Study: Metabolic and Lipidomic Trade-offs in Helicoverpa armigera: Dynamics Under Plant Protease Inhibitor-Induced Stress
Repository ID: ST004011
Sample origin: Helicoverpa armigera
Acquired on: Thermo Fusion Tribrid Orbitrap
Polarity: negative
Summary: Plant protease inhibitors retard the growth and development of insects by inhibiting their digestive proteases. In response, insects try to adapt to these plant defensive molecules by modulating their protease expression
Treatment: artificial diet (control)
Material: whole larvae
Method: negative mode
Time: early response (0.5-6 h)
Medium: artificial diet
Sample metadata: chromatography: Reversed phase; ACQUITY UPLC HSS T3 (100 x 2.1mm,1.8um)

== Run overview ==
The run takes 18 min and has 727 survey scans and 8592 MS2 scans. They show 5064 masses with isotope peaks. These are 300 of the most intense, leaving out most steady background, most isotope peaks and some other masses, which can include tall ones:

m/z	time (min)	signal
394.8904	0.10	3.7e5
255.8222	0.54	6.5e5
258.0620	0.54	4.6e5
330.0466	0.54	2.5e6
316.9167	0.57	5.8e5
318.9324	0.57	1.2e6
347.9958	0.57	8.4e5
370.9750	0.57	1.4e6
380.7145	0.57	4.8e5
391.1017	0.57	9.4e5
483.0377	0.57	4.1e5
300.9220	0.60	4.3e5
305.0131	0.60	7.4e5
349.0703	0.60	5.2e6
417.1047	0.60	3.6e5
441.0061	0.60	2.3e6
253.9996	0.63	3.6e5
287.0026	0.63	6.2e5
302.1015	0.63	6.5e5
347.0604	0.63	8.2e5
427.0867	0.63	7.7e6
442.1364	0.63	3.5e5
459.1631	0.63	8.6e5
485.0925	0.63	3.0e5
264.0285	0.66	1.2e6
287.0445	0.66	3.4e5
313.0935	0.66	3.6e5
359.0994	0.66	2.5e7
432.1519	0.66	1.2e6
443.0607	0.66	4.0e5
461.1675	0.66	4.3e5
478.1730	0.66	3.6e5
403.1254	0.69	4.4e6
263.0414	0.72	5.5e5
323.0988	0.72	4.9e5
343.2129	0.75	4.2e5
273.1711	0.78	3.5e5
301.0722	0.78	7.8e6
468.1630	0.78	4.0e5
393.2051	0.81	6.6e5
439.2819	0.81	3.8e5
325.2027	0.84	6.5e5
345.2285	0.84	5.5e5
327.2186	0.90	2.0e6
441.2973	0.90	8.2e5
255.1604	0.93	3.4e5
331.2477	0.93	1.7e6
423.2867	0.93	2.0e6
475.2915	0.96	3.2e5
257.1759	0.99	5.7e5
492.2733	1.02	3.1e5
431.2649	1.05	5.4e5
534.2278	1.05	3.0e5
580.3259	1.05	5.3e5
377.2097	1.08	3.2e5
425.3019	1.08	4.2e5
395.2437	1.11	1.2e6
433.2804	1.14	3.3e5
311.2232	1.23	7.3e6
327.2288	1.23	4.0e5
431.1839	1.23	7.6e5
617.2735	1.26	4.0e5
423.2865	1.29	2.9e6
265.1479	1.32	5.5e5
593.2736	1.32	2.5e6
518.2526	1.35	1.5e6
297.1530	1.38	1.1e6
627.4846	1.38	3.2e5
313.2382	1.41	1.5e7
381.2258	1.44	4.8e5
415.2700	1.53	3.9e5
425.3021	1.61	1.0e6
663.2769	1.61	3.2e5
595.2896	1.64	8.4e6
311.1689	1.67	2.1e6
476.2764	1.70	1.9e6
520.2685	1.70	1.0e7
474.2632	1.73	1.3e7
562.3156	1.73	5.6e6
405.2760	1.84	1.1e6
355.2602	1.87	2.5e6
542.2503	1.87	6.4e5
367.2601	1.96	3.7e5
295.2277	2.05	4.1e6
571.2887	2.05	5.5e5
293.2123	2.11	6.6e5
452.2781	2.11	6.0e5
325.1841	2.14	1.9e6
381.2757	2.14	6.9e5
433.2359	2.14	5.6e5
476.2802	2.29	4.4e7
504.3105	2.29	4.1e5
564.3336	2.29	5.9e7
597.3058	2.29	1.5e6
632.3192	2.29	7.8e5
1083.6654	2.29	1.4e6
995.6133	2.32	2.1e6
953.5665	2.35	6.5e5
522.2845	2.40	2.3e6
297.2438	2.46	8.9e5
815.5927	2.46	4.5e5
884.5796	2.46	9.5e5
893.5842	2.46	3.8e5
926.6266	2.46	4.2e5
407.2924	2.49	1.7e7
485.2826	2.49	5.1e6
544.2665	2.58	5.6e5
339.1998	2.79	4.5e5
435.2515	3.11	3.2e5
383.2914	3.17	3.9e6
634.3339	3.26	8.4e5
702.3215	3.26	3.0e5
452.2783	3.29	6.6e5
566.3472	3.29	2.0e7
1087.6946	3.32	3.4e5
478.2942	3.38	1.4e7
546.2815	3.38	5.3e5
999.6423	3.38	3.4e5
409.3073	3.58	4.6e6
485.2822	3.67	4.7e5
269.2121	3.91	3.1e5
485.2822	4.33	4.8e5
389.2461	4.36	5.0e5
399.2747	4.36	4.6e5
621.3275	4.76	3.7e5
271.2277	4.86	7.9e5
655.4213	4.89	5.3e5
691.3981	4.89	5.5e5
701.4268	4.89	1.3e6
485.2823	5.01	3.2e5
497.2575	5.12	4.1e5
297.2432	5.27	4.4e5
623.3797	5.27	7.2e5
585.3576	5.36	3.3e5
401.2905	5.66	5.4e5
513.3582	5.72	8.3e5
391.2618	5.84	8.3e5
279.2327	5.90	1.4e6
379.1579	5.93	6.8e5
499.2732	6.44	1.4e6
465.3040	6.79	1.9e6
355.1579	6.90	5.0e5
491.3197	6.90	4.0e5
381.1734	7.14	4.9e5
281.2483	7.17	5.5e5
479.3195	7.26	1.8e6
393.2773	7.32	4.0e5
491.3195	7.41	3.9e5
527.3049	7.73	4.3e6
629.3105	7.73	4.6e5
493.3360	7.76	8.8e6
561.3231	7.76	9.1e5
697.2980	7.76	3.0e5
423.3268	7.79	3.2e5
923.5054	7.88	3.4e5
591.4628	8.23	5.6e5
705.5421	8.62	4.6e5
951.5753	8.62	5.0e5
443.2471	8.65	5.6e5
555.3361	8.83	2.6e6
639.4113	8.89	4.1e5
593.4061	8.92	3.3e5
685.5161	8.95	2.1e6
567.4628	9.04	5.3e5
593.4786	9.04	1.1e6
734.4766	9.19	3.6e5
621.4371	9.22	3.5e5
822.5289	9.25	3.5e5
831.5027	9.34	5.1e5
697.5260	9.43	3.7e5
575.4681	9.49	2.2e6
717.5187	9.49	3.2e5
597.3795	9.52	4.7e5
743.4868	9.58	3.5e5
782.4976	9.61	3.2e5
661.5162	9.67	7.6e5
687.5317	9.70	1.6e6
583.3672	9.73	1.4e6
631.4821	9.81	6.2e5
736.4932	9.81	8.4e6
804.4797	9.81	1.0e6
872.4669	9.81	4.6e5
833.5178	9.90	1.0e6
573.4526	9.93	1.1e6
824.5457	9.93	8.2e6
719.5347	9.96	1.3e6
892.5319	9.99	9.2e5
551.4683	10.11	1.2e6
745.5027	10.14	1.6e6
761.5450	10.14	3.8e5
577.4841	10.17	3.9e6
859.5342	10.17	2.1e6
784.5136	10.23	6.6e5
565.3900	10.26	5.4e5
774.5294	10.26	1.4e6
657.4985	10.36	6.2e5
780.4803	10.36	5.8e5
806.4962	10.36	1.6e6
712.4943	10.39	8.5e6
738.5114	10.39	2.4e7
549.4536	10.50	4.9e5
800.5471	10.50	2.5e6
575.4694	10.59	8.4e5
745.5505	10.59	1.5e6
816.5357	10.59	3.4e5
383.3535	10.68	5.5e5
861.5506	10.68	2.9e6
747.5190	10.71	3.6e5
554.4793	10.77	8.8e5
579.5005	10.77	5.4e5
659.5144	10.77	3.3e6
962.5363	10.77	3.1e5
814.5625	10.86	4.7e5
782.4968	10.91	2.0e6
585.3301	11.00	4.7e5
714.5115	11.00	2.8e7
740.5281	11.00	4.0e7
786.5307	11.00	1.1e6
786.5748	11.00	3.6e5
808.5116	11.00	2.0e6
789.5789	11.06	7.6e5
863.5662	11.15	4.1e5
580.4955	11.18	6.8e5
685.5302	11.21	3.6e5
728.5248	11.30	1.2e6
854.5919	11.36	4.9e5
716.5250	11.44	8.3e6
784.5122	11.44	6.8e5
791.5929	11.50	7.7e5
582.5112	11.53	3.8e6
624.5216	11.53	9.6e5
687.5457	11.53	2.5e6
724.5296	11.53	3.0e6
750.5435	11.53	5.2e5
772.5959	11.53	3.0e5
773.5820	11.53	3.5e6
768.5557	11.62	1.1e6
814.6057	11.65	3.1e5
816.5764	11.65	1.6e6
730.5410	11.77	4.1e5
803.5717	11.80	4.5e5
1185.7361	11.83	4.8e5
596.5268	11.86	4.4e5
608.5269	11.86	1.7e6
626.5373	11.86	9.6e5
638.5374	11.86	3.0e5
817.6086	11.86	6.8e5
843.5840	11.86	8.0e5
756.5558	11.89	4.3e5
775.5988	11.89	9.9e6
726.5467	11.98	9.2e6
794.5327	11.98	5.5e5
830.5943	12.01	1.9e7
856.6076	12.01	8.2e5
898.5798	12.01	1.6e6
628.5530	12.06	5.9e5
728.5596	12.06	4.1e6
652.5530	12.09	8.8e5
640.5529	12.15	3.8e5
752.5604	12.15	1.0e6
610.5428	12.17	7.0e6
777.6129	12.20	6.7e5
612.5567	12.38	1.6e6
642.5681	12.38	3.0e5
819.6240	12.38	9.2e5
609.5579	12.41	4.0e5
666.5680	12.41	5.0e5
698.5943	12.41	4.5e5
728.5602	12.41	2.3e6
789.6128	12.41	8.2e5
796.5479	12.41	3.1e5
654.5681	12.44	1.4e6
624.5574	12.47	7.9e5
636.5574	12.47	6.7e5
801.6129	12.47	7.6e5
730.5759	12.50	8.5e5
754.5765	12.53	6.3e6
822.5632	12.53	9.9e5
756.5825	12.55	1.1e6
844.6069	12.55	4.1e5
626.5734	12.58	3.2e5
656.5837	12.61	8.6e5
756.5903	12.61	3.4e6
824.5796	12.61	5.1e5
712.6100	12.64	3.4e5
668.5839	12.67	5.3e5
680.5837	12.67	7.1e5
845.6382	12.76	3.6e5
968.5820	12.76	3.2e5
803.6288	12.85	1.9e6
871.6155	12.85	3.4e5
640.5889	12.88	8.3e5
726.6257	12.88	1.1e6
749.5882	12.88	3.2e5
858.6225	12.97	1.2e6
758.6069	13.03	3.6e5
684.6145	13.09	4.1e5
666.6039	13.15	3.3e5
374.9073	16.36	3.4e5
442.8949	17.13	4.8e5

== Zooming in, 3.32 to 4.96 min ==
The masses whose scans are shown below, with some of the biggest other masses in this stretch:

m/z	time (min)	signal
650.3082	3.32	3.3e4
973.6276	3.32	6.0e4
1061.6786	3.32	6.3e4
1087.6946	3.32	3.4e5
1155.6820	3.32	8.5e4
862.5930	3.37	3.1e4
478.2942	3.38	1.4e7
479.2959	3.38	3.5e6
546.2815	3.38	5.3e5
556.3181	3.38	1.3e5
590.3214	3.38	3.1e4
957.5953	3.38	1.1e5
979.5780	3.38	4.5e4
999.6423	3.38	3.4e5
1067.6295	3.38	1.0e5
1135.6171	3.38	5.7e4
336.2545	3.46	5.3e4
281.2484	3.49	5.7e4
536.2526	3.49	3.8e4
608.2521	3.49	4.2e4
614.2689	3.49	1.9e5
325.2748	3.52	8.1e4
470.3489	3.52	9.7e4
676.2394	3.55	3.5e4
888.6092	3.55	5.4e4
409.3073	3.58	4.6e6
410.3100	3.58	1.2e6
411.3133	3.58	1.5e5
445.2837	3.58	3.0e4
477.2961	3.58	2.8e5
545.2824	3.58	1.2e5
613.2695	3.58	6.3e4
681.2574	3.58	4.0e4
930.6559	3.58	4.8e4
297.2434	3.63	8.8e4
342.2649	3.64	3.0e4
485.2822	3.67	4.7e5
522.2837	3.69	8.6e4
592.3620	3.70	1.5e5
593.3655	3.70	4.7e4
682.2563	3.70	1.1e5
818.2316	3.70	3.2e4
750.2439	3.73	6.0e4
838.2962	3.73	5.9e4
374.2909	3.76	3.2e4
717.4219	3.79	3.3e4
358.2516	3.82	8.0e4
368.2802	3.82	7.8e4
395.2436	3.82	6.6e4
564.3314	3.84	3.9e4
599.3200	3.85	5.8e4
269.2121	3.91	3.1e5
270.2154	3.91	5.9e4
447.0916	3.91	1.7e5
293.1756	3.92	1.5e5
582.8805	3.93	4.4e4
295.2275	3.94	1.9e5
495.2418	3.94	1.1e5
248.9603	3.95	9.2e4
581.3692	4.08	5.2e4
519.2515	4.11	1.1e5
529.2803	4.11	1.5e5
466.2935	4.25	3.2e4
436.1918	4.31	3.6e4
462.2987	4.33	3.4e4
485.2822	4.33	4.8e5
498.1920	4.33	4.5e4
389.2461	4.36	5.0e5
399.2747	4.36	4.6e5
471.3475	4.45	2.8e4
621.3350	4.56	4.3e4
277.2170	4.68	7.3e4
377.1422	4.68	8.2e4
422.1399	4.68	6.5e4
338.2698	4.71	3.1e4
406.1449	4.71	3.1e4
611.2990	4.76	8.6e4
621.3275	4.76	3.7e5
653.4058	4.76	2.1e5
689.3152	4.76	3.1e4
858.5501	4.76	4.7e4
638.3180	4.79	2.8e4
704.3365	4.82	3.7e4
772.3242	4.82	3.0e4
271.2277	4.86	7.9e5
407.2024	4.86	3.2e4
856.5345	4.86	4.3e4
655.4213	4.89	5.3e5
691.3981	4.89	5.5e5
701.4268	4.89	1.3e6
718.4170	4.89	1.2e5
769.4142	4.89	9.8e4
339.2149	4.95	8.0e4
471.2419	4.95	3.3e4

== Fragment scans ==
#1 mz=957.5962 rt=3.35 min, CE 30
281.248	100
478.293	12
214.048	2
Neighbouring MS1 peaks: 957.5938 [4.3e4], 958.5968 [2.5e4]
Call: Tentative composition C46H91N2O14P2-. Class: Glycerophospholipids.
Peak formulas, by exact mass: 478.293 C23H45NO7P-; 281.248 C18H33O2-

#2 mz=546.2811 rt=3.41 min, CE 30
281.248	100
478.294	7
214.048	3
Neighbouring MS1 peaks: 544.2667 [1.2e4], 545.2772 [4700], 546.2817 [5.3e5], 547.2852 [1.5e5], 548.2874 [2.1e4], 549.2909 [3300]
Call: A weak lead: LPE 18:1, C23H46NO7P, [M-H+HCOONa]-. This ion alone may not settle the call.
Peak formulas, by exact mass: 478.294 C23H45NO7P- (CHNaO2 lost); 281.248 C18H33O2-

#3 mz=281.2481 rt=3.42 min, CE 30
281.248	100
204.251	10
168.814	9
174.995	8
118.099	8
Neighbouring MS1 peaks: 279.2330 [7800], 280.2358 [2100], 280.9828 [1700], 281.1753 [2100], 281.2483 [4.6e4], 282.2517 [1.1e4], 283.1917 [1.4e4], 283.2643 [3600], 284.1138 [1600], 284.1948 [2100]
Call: Tentative composition C18H33O2-. May be an in-source fragment.

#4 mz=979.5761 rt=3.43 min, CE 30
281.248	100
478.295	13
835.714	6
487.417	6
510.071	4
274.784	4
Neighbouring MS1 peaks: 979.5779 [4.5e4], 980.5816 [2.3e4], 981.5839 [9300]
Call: Comes out with scan 2, and the two masses fit one molecule, C23H46NO7P, as [M-H+HCOONa]- there and [2M+Na-2H]- here. The ion is then C46H90N2NaO14P2-.
Peak formulas, by exact mass: 281.248 C18H33O2-

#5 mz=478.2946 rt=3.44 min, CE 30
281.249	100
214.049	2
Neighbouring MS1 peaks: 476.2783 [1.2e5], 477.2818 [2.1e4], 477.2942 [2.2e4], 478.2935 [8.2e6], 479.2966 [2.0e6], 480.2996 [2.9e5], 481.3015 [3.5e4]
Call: Elutes with scan 2, and the two masses fit one molecule, C23H46NO7P, as [M-H+HCOONa]- there and [M-H]- here. A weak lead: LPE 18:1, C23H46NO7P, [M-H]-.
Peak formulas, by exact mass: 281.249 C18H33O2-

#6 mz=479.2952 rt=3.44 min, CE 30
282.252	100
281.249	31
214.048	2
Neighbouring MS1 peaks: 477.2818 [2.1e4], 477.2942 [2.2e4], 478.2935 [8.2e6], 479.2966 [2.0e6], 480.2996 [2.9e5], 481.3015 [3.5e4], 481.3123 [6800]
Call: The ion is C23H45NO7P-. What was isolated is the M+1 isotope of that ion.

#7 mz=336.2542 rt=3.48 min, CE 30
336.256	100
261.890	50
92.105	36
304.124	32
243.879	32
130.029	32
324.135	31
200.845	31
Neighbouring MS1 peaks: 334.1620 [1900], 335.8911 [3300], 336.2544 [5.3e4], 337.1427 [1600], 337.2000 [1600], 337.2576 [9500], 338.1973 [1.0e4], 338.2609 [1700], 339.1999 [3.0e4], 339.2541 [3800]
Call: Tentative composition C20H34NO3-. A better scan would help confirm this. Some main peaks are unassigned, so the spectrum may be mixed.

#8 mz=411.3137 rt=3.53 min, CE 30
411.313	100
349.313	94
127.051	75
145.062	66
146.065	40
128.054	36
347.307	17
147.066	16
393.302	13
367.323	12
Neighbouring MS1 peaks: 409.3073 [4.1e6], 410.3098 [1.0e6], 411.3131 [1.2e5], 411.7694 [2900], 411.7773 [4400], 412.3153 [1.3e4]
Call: Precursor loses H2O to 393.302, CO2 to 367.323. No formula scored well. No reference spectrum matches.

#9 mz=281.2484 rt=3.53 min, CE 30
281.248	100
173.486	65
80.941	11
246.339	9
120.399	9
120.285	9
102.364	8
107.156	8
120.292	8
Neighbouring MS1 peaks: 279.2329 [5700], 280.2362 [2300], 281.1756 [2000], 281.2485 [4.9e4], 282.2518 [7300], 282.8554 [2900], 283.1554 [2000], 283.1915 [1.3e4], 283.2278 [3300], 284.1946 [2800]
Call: Tentative composition C18H33O2-. A better scan would help confirm this.

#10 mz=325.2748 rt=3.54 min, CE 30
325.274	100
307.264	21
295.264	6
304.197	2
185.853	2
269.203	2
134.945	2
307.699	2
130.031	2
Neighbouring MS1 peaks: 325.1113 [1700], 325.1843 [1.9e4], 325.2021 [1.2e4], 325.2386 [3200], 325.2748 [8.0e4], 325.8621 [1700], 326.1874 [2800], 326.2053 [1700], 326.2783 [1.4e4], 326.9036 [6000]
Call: A weak lead: FA 20:1;O, C20H38O3, [M-H]-. A better scan would help confirm this.
Peak formulas, by exact mass: 325.274 precursor; 307.264 C20H35O2- (H2O lost); 295.264 C19H35O2- (CH2O lost)

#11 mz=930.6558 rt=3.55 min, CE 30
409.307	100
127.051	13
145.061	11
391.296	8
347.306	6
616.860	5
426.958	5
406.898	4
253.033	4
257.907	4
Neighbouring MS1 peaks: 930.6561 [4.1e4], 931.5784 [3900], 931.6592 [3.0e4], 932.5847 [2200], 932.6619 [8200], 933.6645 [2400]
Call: No formula scored well. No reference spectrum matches.

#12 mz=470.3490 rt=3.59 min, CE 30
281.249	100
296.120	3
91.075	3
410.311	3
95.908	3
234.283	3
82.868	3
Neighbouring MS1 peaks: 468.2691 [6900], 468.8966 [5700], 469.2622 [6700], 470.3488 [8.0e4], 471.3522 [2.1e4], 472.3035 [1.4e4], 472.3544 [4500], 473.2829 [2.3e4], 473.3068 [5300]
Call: Tentative composition C26H48NO6-.
Peak formulas, by exact mass: 281.249 C18H33O2-

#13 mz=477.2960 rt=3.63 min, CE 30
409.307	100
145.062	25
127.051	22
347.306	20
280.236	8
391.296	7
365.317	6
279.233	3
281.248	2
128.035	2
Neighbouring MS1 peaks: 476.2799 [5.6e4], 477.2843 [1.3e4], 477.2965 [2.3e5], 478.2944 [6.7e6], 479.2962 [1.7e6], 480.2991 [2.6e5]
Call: A weak lead: FA 18:1 amide of glutamine, C23H42N2O4, [M-H+HCOONa]-. This ion alone may not settle the call.
Peak formulas, by exact mass: 409.307 C23H41N2O4- (CHNaO2 lost); 391.296 C23H39N2O3- (CH3NaO3 lost); 365.317 C22H41N2O2-; 347.306 C22H39N2O-; 145.062 C5H9N2O3-; 127.051 C5H7N2O2-

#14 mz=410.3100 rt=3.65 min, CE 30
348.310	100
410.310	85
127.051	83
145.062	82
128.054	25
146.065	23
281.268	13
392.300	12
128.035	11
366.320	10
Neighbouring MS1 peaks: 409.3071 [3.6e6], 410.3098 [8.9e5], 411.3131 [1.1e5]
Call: The ion is C23H41N2O4-. What was isolated is the M+1 isotope of that ion.

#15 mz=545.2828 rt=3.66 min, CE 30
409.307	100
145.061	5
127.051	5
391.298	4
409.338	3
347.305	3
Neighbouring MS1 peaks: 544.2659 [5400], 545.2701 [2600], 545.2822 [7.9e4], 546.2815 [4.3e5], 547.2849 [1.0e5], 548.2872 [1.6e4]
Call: No formula scored well. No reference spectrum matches.

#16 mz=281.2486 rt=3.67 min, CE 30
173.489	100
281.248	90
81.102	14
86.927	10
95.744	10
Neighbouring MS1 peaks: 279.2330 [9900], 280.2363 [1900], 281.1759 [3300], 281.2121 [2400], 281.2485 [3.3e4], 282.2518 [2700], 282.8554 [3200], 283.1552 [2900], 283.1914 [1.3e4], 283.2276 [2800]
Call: Elutes with scan 12, which has this ion among its fragments, so it may be a piece formed before the scan. From this scan alone: Tentative composition C18H33O2-. A better scan would help confirm this. Some main peaks are unassigned, so the spectrum may be mixed.

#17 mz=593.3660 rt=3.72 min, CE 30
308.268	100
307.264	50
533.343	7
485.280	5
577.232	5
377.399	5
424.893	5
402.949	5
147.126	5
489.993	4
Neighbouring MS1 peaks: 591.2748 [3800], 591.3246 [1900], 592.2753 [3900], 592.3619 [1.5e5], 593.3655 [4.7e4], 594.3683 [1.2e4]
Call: The ion is C29H55NO9P-. What was isolated is the M+1 isotope of that ion.

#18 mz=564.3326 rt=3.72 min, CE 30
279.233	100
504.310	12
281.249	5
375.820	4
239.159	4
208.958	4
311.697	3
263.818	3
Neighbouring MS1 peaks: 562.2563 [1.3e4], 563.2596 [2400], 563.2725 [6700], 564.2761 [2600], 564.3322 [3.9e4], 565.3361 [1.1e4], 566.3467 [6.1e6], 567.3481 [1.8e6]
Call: [M+HCOO]- of LPC 18:2, C26H50NO7P (rule-based lipid annotation).
Peak formulas, by exact mass: 504.310 C25H47NO7P- (C2H4O2 lost); 281.249 C18H33O2-; 279.233 C18H31O2-

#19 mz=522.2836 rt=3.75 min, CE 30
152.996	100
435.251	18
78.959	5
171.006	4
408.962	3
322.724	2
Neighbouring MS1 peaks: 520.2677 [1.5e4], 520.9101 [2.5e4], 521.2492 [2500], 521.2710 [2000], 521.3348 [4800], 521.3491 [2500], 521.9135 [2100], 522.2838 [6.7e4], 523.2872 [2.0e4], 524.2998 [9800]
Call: The ion is C24H45NO9P-. Class: Glycerophospholipids.
Peak formulas, by exact mass: 435.251 C21H40O7P- (C3H5NO2 lost); 171.006 C3H8O6P-; 152.996 C3H6O5P-; 78.959 O3P-

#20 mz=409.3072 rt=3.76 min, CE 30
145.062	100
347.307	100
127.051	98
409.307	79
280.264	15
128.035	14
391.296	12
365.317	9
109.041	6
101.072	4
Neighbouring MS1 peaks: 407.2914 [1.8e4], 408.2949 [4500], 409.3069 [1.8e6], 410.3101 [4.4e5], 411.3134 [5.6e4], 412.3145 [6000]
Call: Appears at about the same time as scan 13, and the two masses fit one molecule, C23H42N2O4, as [M-H+HCOONa]- there and [M-H]- here. So this ion is probably C23H41N2O4-.
Peak formulas, by exact mass: 409.307 precursor; 391.296 C23H39N2O3- (H2O lost); 365.317 C22H41N2O2- (CO2 lost); 347.307 C22H39N2O- (CH2O3 lost); 280.264 C18H34NO-; 145.062 C5H9N2O3-; 128.035 C5H6NO3-; 127.051 C5H7N2O2-; 109.041 C5H5N2O-; 101.072 C4H9N2O-

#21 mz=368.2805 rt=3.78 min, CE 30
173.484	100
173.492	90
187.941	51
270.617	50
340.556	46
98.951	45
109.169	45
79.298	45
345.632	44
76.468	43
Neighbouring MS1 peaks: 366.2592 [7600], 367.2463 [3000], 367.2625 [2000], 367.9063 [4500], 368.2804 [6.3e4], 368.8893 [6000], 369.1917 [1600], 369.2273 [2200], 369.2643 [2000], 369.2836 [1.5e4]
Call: Tentative composition C21H38NO4-. Some main peaks are unassigned, so the spectrum may be mixed.

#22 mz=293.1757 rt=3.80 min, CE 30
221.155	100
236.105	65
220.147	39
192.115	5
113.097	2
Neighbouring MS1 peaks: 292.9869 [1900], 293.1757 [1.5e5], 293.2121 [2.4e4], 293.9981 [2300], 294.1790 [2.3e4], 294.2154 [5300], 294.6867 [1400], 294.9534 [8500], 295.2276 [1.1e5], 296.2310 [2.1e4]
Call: The ion is best explained as C17H25O4-.
Peak formulas, by exact mass: 236.105 C13H16O4-•; 221.155 C14H21O2- (C3H4O2 lost); 220.147 C14H20O2-•

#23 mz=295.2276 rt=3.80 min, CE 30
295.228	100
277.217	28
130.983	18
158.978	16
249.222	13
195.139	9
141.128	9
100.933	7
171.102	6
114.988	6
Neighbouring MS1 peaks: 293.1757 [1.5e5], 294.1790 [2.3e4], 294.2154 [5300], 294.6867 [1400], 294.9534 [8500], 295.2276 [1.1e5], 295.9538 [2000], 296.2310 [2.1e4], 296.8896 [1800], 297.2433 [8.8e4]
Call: The ion is C18H31O3-. Class: Fatty Acyls.
Peak formulas, by exact mass: 295.228 precursor; 277.217 C18H29O2- (H2O lost); 249.222 C17H29O- (CH2O2 lost); 195.139 C12H19O2-; 171.102 C9H15O3-; 141.128 C9H17O-

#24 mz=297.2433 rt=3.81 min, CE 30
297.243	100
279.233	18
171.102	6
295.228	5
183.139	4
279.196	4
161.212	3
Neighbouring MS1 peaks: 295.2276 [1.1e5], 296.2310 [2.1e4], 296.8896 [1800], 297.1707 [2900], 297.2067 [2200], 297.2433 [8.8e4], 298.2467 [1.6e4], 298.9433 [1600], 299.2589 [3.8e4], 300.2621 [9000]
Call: The ion is C18H33O3-. Class: Fatty Acyls.
Peak formulas, by exact mass: 297.243 precursor; 279.233 C18H31O2- (H2O lost); 183.139 C11H19O2-; 171.102 C9H15O3-

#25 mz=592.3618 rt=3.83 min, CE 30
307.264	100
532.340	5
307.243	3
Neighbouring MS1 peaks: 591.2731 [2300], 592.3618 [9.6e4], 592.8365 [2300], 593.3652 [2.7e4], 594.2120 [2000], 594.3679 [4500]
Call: lysophosphatidylcholine; LPC 20:2; C28H54NO7P; [M+HCOO]-. The chain is known only by its carbons and double bonds.
Peak formulas, by exact mass: 532.340 C27H51NO7P- (C2H4O2 lost); 307.264 C20H35O2-

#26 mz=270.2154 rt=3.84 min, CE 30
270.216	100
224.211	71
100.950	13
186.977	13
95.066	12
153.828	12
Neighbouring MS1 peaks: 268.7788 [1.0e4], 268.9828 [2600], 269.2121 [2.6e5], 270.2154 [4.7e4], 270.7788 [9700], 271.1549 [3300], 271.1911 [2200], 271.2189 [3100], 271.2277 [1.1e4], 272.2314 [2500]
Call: The ion is C16H29O3-. What was isolated is the M+1 isotope of that ion.

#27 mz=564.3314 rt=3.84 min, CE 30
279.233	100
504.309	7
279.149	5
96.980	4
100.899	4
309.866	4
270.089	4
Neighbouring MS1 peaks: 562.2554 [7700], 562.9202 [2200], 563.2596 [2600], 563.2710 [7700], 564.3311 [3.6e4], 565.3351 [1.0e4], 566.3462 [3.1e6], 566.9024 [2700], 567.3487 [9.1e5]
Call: Lipid: LPC 18:2 (C26H50NO7P, [M+HCOO]-).
Peak formulas, by exact mass: 504.309 C25H47NO7P- (C2H4O2 lost); 279.233 C18H31O2-

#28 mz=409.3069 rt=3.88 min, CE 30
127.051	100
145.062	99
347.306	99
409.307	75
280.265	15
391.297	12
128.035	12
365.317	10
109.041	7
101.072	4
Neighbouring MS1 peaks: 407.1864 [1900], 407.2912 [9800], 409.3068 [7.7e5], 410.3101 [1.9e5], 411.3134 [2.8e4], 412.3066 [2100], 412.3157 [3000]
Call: This mass peaks at the same time as that of scan 13, and the two masses fit one molecule, C23H42N2O4, as [M-H+HCOONa]- there and [M-H]- here. So this ion is probably C23H41N2O4-.
Peak formulas, by exact mass: 409.307 precursor; 391.297 C23H39N2O3- (H2O lost); 365.317 C22H41N2O2- (CO2 lost); 347.306 C22H39N2O- (CH2O3 lost); 280.265 C18H34NO-; 145.062 C5H9N2O3-; 128.035 C5H6NO3-; 127.051 C5H7N2O2-; 109.041 C5H5N2O-; 101.072 C4H9N2O-

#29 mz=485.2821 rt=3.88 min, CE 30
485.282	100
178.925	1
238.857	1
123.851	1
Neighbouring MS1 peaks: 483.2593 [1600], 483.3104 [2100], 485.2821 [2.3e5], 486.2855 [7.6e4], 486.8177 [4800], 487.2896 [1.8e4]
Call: Tentative composition C29H42O4P-.

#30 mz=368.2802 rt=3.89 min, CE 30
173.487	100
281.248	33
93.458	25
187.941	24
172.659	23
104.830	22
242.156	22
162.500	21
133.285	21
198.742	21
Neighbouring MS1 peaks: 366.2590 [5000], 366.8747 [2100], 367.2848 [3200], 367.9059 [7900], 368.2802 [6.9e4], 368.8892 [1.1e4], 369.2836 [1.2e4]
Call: Tentative composition C21H38NO4-. Some main peaks are unassigned, so the spectrum may be mixed.

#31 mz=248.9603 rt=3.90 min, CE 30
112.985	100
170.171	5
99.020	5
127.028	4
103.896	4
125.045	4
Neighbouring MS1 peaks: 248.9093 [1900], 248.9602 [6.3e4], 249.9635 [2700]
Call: Tentative composition C10H2O6P-. May be an in-source fragment. Some main peaks are unassigned, so the spectrum may be mixed.

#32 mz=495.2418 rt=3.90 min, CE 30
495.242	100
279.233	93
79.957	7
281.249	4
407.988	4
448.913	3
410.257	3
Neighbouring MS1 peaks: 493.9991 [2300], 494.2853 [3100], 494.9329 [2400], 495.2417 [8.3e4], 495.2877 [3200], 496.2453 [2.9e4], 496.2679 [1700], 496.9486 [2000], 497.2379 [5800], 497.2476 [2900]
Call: Candidate ion formulas, none certain: C26H39O7S- 0.25. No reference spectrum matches.

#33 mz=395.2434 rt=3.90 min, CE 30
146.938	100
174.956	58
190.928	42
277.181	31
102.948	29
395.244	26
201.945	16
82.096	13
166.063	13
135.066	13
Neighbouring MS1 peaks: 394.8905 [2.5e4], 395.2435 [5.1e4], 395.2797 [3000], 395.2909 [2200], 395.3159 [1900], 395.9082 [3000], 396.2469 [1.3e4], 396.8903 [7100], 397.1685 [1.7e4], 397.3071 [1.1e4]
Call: The ion is C22H35O6-. A better scan would help confirm this. Some main peaks are unassigned, so the spectrum may be mixed.

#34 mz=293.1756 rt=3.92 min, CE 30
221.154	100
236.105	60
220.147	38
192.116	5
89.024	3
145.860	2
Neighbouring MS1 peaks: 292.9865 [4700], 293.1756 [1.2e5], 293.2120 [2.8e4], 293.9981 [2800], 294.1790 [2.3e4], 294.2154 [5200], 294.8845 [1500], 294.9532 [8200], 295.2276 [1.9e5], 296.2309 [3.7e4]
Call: The ion is best explained as C17H25O4-.
Peak formulas, by exact mass: 236.105 C13H16O4-•; 221.154 C14H21O2- (C3H4O2 lost); 220.147 C14H20O2-•

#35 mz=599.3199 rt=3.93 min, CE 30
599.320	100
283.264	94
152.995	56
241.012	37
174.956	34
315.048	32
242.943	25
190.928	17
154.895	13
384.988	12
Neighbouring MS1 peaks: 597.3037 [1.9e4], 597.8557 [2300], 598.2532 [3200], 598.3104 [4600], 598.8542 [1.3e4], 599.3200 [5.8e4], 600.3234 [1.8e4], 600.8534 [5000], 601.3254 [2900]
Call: LPI 18:0, C27H53O12P, [M-H]-; lysophosphatidylinositol by its class-specific fragments.
Peak formulas, by exact mass: 599.320 precursor; 315.048 C9H16O10P-; 283.264 C18H35O2-; 241.012 C6H10O8P-; 152.995 C3H6O5P-

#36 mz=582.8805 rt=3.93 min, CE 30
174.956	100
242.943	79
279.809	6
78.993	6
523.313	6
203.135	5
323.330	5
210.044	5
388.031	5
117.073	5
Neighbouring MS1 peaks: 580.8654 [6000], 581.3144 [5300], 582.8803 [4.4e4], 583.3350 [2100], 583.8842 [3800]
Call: Likely inorganic or metal-containing ion. A better scan would help confirm this.

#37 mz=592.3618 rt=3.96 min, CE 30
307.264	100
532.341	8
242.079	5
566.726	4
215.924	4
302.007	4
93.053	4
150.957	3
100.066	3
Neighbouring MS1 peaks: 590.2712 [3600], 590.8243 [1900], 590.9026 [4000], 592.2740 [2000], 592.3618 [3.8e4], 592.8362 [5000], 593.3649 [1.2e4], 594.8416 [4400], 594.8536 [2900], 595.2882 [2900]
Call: LPC 20:2, C28H54NO7P, [M+HCOO]-; lysophosphatidylcholine by its class-specific fragments. The chain is known only by its carbons and double bonds.
Peak formulas, by exact mass: 532.341 C27H51NO7P- (C2H4O2 lost); 307.264 C20H35O2-; 242.079 C7H17NO6P-

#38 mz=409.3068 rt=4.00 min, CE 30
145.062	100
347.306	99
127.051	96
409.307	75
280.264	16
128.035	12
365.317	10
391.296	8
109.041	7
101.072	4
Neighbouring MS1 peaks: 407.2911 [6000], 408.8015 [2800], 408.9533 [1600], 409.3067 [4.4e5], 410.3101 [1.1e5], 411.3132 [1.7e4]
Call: This mass peaks at the same time as that of scan 13, and together they fit one molecule, C23H42N2O4, as [M-H+HCOONa]- there and [M-H]- here. So this ion is probably C23H41N2O4-.
Peak formulas, by exact mass: 409.307 precursor; 391.296 C23H39N2O3- (H2O lost); 365.317 C22H41N2O2- (CO2 lost); 347.306 C22H39N2O- (CH2O3 lost); 280.264 C18H34NO-; 145.062 C5H9N2O3-; 128.035 C5H6NO3-; 127.051 C5H7N2O2-; 109.041 C5H5N2O-

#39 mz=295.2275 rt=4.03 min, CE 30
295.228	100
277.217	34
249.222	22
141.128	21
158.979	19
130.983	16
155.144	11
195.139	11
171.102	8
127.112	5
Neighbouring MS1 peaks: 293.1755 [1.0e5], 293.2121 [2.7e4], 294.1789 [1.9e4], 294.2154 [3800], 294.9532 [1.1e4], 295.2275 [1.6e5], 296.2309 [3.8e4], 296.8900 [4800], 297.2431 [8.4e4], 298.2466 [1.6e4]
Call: The ion is C18H31O3-. Class: Fatty Acyls.
Peak formulas, by exact mass: 295.228 precursor; 277.217 C18H29O2- (H2O lost); 249.222 C17H29O- (CH2O2 lost); 195.139 C12H19O2-; 171.102 C9H15O3-; 155.144 C10H19O-; 141.128 C9H17O-; 127.112 C8H15O-

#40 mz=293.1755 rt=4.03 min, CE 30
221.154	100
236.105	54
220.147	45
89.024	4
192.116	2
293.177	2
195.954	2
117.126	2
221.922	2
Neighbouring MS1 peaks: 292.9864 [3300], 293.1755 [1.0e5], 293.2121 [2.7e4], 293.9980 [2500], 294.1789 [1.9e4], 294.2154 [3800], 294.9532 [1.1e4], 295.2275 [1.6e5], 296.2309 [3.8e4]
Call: Precursor ion composition C17H25O4-; no structure assigned.
Peak formulas, by exact mass: 293.177 precursor; 236.105 C13H16O4-•; 221.154 C14H21O2- (C3H4O2 lost); 220.147 C14H20O2-•

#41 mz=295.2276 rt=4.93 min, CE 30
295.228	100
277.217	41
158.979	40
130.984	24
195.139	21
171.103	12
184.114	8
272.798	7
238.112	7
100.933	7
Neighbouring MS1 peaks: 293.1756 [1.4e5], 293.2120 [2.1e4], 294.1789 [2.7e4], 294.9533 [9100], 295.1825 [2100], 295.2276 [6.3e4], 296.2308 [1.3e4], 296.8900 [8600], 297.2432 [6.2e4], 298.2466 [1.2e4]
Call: The ion is C18H31O3-. May be an in-source fragment.

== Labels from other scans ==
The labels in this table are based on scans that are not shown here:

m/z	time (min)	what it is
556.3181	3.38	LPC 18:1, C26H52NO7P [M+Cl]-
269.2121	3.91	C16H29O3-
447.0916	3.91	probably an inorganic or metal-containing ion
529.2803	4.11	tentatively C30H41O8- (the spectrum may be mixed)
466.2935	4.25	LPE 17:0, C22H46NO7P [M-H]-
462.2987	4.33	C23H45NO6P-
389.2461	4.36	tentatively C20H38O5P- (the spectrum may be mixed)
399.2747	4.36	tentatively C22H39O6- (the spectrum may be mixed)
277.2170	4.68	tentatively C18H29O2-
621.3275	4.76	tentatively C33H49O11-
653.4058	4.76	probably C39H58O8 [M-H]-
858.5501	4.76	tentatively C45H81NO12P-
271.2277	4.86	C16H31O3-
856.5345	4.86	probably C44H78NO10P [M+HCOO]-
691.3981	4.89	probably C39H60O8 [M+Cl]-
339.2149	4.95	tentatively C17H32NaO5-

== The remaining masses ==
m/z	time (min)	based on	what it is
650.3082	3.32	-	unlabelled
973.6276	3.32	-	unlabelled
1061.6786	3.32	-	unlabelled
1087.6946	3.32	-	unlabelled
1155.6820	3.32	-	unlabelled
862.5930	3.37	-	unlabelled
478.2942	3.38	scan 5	tentatively LPE 18:1, C23H46NO7P [M-H]-
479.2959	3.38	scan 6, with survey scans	probably an isotope peak of 478.2942
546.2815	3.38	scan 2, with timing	probably [M-H+HCOONa]- of the molecule that gives 478.2942 (tentatively LPE 18:1)
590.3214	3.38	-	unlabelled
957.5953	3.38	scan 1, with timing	probably [2M-H]- of the molecule that gives 478.2942 (tentatively LPE 18:1)
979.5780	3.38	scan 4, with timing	probably [2M+Na-2H]- of the molecule that gives 478.2942 (tentatively LPE 18:1)
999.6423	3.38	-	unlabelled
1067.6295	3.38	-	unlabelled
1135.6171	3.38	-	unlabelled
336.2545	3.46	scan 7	tentatively C20H34NO3- (the spectrum may be mixed)
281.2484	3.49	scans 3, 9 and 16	tentatively C18H33O2-
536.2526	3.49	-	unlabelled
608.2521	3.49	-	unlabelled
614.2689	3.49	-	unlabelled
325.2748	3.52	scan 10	tentatively FA 20:1;O, C20H38O3 [M-H]-
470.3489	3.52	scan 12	tentatively C26H48NO6-
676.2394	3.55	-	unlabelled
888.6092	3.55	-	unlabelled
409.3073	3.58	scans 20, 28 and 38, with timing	probably [M-H]- of the molecule that gives 477.2961 (tentatively FA 18:1 amide of glutamine)
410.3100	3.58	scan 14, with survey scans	probably an isotope peak of 409.3073
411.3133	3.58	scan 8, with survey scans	probably an isotope peak of 409.3073
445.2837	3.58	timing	probably [M+Cl]- of the molecule that gives 477.2961 (tentatively FA 18:1 amide of glutamine)
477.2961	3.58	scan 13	tentatively FA 18:1 amide of glutamine, C23H42N2O4 [M-H+HCOONa]-
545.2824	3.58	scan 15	unlabelled
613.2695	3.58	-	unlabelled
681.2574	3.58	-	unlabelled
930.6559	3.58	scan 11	unlabelled
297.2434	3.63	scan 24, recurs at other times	C18H33O3- (perhaps background, or a peak's tail)
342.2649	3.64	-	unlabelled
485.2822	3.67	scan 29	tentatively C29H42O4P-
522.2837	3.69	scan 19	C24H45NO9P-
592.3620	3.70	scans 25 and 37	LPC 20:2, C28H54NO7P [M+HCOO]-
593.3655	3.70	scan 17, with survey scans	probably an isotope peak of 592.3620
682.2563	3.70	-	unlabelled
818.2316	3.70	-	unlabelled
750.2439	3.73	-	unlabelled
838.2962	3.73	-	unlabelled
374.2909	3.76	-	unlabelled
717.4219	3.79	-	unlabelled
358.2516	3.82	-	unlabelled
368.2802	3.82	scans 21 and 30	tentatively C21H38NO4- (the spectrum may be mixed)
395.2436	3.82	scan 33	probably C22H35O6- (the spectrum may be mixed)
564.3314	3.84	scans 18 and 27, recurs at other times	LPC 18:2, C26H50NO7P [M+HCOO]- (perhaps background, or a peak's tail)
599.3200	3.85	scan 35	LPI 18:0, C27H53O12P [M-H]-
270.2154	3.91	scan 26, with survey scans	probably an isotope peak of 269.2121
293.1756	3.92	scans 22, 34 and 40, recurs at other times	C17H25O4- (perhaps background, or a peak's tail)
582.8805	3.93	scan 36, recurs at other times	probably an inorganic or metal-containing ion (perhaps background, or a peak's tail)
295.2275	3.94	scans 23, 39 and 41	C18H31O3-
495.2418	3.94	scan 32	unlabelled
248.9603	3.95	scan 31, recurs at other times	tentatively C10H2O6P- (the spectrum may be mixed) (perhaps background, or a peak's tail)
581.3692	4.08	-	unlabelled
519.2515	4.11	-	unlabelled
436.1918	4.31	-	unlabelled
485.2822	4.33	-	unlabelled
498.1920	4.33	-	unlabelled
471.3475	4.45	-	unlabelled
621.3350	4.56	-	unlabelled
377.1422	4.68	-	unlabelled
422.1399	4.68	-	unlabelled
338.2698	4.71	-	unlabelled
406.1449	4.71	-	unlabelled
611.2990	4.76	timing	probably [M+Cl]- of the molecule that gives 621.3275 (tentatively C32H48O9)
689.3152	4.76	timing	probably [M+HCOO+HCOONa]- of the molecule that gives 621.3275 (tentatively C32H48O9)
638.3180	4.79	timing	probably [M+NO3]- of the molecule that gives 621.3275 (tentatively C32H48O9)
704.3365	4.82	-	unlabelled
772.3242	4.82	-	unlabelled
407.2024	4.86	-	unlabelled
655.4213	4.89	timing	probably [M-H]- of the molecule that gives 691.3981 (C39H60O8)
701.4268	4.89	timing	probably [M+HCOO]- of the molecule that gives 691.3981 (C39H60O8)
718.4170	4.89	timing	probably [M+NO3]- of the molecule that gives 691.3981 (C39H60O8)
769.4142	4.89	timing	probably [M+CF3COO]- of the molecule that gives 691.3981 (C39H60O8)
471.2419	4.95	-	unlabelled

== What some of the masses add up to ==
- At 3.38 min, 4 masses probably come from one molecule, tentatively LPE 18:1 (C23H46NO7P): 478.2942 [M-H]-, 546.2815 [M-H+HCOONa]-, 957.5953 [2M-H]- and 979.5780 [2M+Na-2H]-.
- At 3.58 min, 3 masses probably come from one molecule, tentatively FA 18:1 amide of glutamine (C23H42N2O4): 477.2961 [M-H+HCOONa]-, 409.3073 [M-H]- and 445.2837 [M+Cl]-.
- At 4.76 min, 4 masses probably come from one molecule, C32H48O9: 621.3275 [M+HCOO]-, 611.2990 [M+Cl]-, 638.3180 [M+NO3]- and 689.3152 [M+HCOO+HCOONa]-.
- At 4.89 min, 5 masses probably come from one molecule, C39H60O8: 691.3981 [M+Cl]-, 655.4213 [M-H]-, 701.4268 [M+HCOO]-, 718.4170 [M+NO3]- and 769.4142 [M+CF3COO]-.